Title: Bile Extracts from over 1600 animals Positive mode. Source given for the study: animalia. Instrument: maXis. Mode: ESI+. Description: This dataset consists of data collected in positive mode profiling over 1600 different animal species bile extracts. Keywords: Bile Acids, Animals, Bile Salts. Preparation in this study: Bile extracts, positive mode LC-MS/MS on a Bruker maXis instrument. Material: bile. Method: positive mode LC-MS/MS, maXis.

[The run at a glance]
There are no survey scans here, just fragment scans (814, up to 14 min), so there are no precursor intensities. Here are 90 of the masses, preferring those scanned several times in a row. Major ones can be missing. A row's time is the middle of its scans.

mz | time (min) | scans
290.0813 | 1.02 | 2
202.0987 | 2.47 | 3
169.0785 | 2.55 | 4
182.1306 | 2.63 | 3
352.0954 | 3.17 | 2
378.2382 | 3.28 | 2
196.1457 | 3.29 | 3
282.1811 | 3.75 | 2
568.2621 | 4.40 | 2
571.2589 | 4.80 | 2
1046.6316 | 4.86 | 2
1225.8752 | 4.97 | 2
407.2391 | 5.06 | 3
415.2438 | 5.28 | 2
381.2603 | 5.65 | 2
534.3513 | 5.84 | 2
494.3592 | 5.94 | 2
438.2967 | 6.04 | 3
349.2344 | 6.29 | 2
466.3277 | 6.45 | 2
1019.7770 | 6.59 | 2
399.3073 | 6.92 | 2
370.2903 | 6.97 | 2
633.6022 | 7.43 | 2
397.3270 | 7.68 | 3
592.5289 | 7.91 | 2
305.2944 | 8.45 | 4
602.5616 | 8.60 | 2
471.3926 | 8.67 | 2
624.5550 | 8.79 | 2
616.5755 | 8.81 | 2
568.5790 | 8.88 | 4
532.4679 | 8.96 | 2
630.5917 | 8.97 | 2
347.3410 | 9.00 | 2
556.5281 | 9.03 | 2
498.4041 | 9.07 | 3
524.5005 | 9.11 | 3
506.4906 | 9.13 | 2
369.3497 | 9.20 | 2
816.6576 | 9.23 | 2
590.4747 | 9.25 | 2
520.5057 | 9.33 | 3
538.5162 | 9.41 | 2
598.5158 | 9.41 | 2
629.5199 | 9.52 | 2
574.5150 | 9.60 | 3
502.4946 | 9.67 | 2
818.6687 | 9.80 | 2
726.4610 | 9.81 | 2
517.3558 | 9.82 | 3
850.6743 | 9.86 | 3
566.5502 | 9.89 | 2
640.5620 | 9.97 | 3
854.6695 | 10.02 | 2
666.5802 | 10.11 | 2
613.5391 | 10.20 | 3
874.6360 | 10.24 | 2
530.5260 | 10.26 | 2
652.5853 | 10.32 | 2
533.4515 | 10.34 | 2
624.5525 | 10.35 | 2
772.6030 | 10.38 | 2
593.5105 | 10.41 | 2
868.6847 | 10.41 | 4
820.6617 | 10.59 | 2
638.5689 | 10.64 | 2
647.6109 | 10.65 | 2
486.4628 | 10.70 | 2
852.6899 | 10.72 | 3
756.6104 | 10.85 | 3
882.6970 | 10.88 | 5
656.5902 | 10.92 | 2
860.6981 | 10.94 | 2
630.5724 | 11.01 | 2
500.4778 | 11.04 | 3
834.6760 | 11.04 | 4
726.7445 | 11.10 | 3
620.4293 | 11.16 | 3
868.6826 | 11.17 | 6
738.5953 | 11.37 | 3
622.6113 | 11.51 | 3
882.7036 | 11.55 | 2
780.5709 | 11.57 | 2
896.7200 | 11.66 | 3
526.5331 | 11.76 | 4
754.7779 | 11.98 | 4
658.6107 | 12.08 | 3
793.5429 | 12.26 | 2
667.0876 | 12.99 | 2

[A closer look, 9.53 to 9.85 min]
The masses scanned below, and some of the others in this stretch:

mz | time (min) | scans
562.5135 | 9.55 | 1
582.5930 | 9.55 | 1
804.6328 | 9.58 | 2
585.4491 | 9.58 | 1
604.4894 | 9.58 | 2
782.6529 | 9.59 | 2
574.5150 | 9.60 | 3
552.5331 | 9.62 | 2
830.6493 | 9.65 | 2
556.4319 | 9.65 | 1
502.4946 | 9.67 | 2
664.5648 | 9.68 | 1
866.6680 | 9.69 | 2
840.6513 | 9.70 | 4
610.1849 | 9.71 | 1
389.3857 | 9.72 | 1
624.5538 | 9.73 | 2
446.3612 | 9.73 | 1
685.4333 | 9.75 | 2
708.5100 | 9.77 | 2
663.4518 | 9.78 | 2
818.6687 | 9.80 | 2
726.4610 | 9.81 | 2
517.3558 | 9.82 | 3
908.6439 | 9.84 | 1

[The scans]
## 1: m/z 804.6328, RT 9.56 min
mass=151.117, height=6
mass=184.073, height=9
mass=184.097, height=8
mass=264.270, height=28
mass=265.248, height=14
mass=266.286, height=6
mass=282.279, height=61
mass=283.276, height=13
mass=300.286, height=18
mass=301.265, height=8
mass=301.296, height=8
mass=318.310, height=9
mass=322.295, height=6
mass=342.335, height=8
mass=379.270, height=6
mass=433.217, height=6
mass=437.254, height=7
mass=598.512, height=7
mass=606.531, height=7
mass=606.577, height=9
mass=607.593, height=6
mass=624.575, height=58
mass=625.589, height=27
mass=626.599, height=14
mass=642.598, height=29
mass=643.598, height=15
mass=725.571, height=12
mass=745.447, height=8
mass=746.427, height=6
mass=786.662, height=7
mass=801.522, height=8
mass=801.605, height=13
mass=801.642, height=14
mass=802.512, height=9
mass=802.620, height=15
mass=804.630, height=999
Probably HexCer 40:2;O2, C46H87NO8, as [M+Na]+. Another ion of the same compound would help confirm this.
Peak formulas, by exact mass:
  184.097 C9H14NO3+
  264.270 C18H34N+
  265.248 C16H34NaO+
  266.286 C18H36N+
  282.279 C18H36NO+
  318.310 C20H41NNa+
  342.335 C21H44NO2+
  379.270 C19H39O7+
  598.512 C37H69NNaO3+
  606.531 C34H72NO7+
  624.575 C40H75NNaO2+
  804.630 C46H87NNaO8+ (precursor)

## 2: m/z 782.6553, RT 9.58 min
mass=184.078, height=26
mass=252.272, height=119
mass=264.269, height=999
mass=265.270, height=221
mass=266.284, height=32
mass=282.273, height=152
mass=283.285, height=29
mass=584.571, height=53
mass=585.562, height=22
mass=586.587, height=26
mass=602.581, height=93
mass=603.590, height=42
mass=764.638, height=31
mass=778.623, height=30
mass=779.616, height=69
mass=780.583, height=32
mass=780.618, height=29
Elutes with scan 1, and the two masses fit one molecule, C46H87NO8, as [M+Na]+ there and [M+H]+ here. That would make the ion C46H88NO8+.
Peak formulas, by exact mass:
  264.269 C18H34N+
  603.590 C44H75+

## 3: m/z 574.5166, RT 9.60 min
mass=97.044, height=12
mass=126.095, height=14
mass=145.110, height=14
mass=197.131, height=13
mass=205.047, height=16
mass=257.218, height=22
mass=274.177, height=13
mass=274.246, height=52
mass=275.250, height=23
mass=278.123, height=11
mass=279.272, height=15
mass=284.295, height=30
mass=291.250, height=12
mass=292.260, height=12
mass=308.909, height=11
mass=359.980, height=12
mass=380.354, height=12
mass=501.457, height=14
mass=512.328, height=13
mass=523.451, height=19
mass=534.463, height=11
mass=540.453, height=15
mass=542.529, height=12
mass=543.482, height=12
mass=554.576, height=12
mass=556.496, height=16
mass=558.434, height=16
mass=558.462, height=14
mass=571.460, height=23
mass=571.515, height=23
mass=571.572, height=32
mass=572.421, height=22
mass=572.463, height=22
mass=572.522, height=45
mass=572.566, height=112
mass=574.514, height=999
Ion formula C35H69NNaO3+; adduct and structure open. Another ion of the same compound would help confirm this.

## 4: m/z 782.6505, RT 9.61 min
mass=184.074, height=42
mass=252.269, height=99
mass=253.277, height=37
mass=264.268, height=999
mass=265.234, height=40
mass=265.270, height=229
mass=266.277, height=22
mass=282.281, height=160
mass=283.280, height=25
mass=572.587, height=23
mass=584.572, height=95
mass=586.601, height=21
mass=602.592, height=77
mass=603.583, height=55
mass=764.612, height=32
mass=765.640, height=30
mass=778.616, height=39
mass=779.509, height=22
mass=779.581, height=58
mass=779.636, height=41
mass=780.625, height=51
Elutes with scan 1, and the two masses fit one molecule, C46H87NO8, as [M+Na]+ there and [M+H]+ here. Fragments are those of a hexosylceramide. Mass fits HexCer 18:1;O2/22:1, C46H87NO8, as [M+H]+.
Peak formulas, by exact mass:
  252.269 C17H34N+
  264.268 C18H34N+
  282.281 C18H36NO+
  584.572 C40H74NO+
  602.592 C40H76NO2+
  603.583 C44H75+

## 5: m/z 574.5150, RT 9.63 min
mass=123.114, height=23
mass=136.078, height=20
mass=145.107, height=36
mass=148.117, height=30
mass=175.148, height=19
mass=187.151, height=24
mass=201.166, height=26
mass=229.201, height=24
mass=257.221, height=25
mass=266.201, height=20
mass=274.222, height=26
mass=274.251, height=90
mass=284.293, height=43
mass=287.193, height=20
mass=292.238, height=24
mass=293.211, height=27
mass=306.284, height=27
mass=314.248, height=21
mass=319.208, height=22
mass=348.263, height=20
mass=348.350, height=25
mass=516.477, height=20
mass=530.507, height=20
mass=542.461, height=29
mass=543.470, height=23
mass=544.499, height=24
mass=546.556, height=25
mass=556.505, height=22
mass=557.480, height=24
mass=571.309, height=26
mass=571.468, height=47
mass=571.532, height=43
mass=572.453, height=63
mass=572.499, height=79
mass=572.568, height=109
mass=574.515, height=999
Ion formula C35H69NNaO3+; adduct and structure open. Another ion of the same compound would help confirm this.

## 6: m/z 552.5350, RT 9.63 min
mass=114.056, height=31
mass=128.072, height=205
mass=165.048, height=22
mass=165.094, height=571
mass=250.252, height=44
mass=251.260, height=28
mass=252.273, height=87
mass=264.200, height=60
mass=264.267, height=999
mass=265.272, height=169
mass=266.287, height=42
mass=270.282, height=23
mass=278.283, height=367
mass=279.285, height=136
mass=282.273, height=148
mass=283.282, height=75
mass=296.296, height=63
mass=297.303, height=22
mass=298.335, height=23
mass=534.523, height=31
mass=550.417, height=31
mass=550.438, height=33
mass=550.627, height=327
Ion C35H70NO3+, likely [M+H]+ of C35H69NO3; structure open. Likely class: Sphingolipids.
Peak formulas, by exact mass:
  128.072 C6H10NO2+
  250.252 C17H32N+
  264.267 C18H34N+
  266.287 C18H36N+
  278.283 C19H36N+
  296.296 C19H38NO+

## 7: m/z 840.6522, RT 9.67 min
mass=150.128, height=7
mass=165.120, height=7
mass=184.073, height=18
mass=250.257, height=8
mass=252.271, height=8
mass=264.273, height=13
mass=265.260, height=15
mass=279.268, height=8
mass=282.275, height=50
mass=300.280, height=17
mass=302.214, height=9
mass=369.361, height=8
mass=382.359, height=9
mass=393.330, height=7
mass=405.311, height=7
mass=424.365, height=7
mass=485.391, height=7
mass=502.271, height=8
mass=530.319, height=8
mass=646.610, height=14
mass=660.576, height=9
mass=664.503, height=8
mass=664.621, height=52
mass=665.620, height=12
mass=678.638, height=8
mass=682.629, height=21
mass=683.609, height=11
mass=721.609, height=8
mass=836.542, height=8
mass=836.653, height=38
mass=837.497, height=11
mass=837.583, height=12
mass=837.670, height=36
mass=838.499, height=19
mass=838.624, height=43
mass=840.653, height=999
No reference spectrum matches. No formula scored well. Precursor loses C6H8O6 to 664.621. By mass alone: 150.128 C10H16N+.

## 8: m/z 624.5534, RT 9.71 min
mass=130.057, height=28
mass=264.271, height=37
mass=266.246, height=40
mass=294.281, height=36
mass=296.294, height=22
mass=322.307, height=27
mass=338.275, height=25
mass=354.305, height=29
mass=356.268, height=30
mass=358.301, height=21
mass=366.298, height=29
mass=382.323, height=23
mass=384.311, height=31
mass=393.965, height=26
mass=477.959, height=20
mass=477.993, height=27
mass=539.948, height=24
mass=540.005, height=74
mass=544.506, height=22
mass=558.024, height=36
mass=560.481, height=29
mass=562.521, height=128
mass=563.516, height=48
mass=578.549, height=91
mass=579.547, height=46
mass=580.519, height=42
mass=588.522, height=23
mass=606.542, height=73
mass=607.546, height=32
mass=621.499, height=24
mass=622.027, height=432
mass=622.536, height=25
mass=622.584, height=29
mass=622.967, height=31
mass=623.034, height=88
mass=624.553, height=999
Best ion formula, uncertain: C38H74NO5+.

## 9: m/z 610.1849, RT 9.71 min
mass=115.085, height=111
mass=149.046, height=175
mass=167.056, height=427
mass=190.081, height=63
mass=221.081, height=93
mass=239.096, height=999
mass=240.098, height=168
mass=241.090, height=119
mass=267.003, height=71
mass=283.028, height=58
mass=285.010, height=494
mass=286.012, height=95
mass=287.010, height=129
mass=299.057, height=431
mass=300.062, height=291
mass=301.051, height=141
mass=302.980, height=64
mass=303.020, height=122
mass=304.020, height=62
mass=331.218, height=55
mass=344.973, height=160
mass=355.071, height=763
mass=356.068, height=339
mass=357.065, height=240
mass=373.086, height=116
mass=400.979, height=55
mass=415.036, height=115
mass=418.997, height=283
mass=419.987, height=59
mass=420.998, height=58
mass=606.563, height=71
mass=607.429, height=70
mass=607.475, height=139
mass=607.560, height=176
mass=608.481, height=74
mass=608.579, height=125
Likely siloxane background ion. A better scan would help confirm this.

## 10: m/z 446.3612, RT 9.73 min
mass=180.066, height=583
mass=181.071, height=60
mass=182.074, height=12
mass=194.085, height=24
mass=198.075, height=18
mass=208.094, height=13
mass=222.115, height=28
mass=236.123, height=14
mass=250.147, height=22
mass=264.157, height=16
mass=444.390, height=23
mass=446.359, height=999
Best ion formula, uncertain: C28H48NO3+. A better scan would help confirm this.
Peak formulas, by exact mass:
  180.066 C9H10NO3+
  222.115 C12H16NO3+
  446.359 C28H48NO3+ (precursor)

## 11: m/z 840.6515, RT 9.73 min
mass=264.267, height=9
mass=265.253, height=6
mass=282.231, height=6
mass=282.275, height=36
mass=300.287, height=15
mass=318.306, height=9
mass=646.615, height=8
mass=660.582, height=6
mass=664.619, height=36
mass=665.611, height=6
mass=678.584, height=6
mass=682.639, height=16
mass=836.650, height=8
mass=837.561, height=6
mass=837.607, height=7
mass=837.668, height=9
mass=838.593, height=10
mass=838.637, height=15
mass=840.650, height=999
Ion formula C46H91NNaO10+; adduct and structure open. Another ion of the same compound would help confirm this.

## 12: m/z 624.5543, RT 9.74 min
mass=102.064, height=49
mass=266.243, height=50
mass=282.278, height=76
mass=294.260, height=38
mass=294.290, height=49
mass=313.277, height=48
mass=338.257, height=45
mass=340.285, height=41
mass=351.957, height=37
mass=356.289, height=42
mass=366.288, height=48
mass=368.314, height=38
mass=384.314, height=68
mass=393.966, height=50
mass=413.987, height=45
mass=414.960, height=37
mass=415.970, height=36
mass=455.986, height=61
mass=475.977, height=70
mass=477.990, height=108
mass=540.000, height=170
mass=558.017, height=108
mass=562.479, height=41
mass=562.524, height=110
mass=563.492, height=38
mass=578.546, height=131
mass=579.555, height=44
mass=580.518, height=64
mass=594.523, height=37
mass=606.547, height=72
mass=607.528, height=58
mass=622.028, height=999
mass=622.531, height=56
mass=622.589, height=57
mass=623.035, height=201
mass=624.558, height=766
Best ion formula, uncertain: C38H74NO5+. Some main peaks are unassigned, so the spectrum may be mixed.

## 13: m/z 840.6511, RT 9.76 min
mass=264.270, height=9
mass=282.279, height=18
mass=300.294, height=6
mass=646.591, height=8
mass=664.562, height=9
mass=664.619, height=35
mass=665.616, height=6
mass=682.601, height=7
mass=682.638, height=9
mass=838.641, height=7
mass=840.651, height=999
[M+Na]+ of HexCer 40:0;O4, C46H91NO10. Another ion of the same compound would help confirm this.
Peak formulas, by exact mass:
  264.270 C18H34N+
  282.279 C18H36NO+
  664.619 C40H83NNaO4+
  682.638 C42H84NO5+
  840.651 C46H91NNaO10+ (precursor)

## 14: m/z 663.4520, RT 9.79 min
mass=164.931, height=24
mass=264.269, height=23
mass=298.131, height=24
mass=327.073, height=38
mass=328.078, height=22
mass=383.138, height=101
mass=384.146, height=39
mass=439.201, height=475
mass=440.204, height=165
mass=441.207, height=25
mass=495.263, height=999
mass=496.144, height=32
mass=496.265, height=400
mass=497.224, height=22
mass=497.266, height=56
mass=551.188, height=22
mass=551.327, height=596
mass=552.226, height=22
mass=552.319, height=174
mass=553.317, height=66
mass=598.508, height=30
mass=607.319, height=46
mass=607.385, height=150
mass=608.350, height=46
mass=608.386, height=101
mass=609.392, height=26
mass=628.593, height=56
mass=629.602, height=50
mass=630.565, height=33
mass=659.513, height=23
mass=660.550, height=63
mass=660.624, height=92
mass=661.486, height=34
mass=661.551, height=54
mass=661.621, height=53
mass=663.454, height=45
[M+H]+ of C42H63O4P, probably Tris(2,4-di-tert-butylphenyl)phosphate, CC(C)(C)c1ccc(OP(=O)(Oc2ccc(C(C)(C)C)cc2C(C)(C)C)Oc2ccc(C(C)(C)C)cc2C(C)(C)C)c(C(C)(C)C)c1. Likely class: Organic phosphoric acids and derivatives.
Ranked candidates for C42H63O4P [M+H]+:
  0.81 Tris(2,4-di-tert-butylphenyl)phosphate, CC(C)(C)c1ccc(OP(=O)(Oc2ccc(C(C)(C)C)cc2C(C)(C)C)Oc2ccc(C(C)(C)C)cc2C(C)(C)C)c(C(C)(C)C)c1
  0.19 not listed
Peak formulas, by exact mass:
  383.138 C22H24O4P+
  439.201 C26H32O4P+
  495.263 C30H40O4P+
  551.327 C34H48O4P+
  663.454 C42H64O4P+ (precursor)

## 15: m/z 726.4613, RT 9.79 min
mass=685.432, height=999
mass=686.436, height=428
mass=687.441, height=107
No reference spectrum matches. Candidate ion formulas, none certain: C35H68NO14+, score 0.16.

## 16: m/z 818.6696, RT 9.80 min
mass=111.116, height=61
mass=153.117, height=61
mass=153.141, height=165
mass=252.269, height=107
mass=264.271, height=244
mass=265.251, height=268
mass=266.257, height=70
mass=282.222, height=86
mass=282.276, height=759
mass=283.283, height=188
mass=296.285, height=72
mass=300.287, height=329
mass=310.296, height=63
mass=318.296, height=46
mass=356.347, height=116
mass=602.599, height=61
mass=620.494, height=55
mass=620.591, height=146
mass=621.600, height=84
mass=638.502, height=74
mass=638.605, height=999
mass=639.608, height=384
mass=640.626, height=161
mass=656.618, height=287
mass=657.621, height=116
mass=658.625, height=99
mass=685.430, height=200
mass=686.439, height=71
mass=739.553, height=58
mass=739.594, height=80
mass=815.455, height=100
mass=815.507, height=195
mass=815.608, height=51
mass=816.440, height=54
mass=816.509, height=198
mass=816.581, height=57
Ion C46H92NO10+, likely [M+H]+ of C46H91NO10; structure open. Likely class: Sphingolipids.
Peak formulas, by exact mass:
  111.116 C8H15+
  252.269 C17H34N+
  264.271 C18H34N+
  265.251 C18H33O+
  282.222 C20H28N+
  300.287 C18H38NO2+
  621.600 C44H77O+
  638.605 C40H80NO4+
  640.626 C40H82NO4+
  656.618 C40H82NO5+

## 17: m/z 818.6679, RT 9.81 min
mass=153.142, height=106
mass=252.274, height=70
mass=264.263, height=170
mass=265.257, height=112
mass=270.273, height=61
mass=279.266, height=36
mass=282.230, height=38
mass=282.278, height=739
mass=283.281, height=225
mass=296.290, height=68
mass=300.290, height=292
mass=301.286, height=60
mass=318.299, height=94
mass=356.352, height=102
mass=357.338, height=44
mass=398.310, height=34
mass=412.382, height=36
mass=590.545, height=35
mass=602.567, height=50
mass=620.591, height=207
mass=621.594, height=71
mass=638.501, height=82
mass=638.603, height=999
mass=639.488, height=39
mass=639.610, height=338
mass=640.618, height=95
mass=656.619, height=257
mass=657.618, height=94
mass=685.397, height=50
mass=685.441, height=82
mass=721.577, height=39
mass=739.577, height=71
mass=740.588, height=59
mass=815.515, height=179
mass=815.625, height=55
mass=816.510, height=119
Ion C46H92NO10+, likely [M+H]+ of C46H91NO10; structure open. Likely class: Sphingolipids.
Peak formulas, by exact mass:
  282.278 C18H36NO+
  300.290 C18H38NO2+
  301.286 C22H37+
  318.299 C18H40NO3+
  356.352 C22H46NO2+
  357.338 C22H45O3+
  602.567 C36H76NO5+
  638.603 C40H80NO4+
  639.610 C44H79O2+
  656.619 C40H82NO5+
  657.618 C44H81O3+

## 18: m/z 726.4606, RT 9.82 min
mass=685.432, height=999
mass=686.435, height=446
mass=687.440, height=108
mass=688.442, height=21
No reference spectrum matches. Candidate ion formulas, none certain: C35H68NO14+, score 0.14.

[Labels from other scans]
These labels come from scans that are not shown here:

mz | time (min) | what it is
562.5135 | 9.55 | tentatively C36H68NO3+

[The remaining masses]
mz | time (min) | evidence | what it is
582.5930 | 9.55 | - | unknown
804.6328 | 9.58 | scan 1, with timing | probably [M+Na]+ of the molecule that gives 782.6529 (HexCer 18:1;O2/22:1)
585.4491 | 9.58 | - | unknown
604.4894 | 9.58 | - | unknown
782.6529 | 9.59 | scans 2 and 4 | HexCer 18:1;O2/22:1, C46H87NO8 [M+H]+
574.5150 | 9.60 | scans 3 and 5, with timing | probably [M+Na]+ of the molecule that gives 552.5331 (C35H69NO3)
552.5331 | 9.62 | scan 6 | probably C35H69NO3 [M+H]+
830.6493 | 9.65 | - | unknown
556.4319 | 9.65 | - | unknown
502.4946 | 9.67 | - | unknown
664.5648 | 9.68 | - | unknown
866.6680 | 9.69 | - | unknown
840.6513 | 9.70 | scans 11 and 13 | likely HexCer 40:0;O4, C46H91NO10 [M+Na]+
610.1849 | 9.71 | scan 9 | probably a siloxane background ion
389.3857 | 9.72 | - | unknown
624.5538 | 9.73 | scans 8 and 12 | tentatively C38H74NO5+
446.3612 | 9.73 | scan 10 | tentatively C28H48NO3+
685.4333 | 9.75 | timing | probably [M+Na]+ of the molecule that gives 663.4518 (likely Tris(2,4-di-tert-butylphenyl)phosphate), usually a lab contaminant
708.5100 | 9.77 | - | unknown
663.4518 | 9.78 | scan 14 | likely Tris(2,4-di-tert-butylphenyl)phosphate, C42H63O4P [M+H]+, usually a lab contaminant
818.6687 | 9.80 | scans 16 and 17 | probably C46H91NO10 [M+H]+
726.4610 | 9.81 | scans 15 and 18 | unknown
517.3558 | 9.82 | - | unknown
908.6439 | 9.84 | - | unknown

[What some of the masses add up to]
- At 9.59 min, 2 masses probably come from one molecule, HexCer 18:1;O2/22:1 (C46H87NO8): 782.6529 [M+H]+ and 804.6328 [M+Na]+.
- At 9.62 min, 2 masses probably come from one molecule, C35H69NO3: 552.5331 [M+H]+ and 574.5150 [M+Na]+.
- At 9.78 min, 2 masses probably come from one molecule, likely Tris(2,4-di-tert-butylphenyl)phosphate (C42H63O4P), usually a lab contaminant: 663.4518 [M+H]+ and 685.4333 [M+Na]+.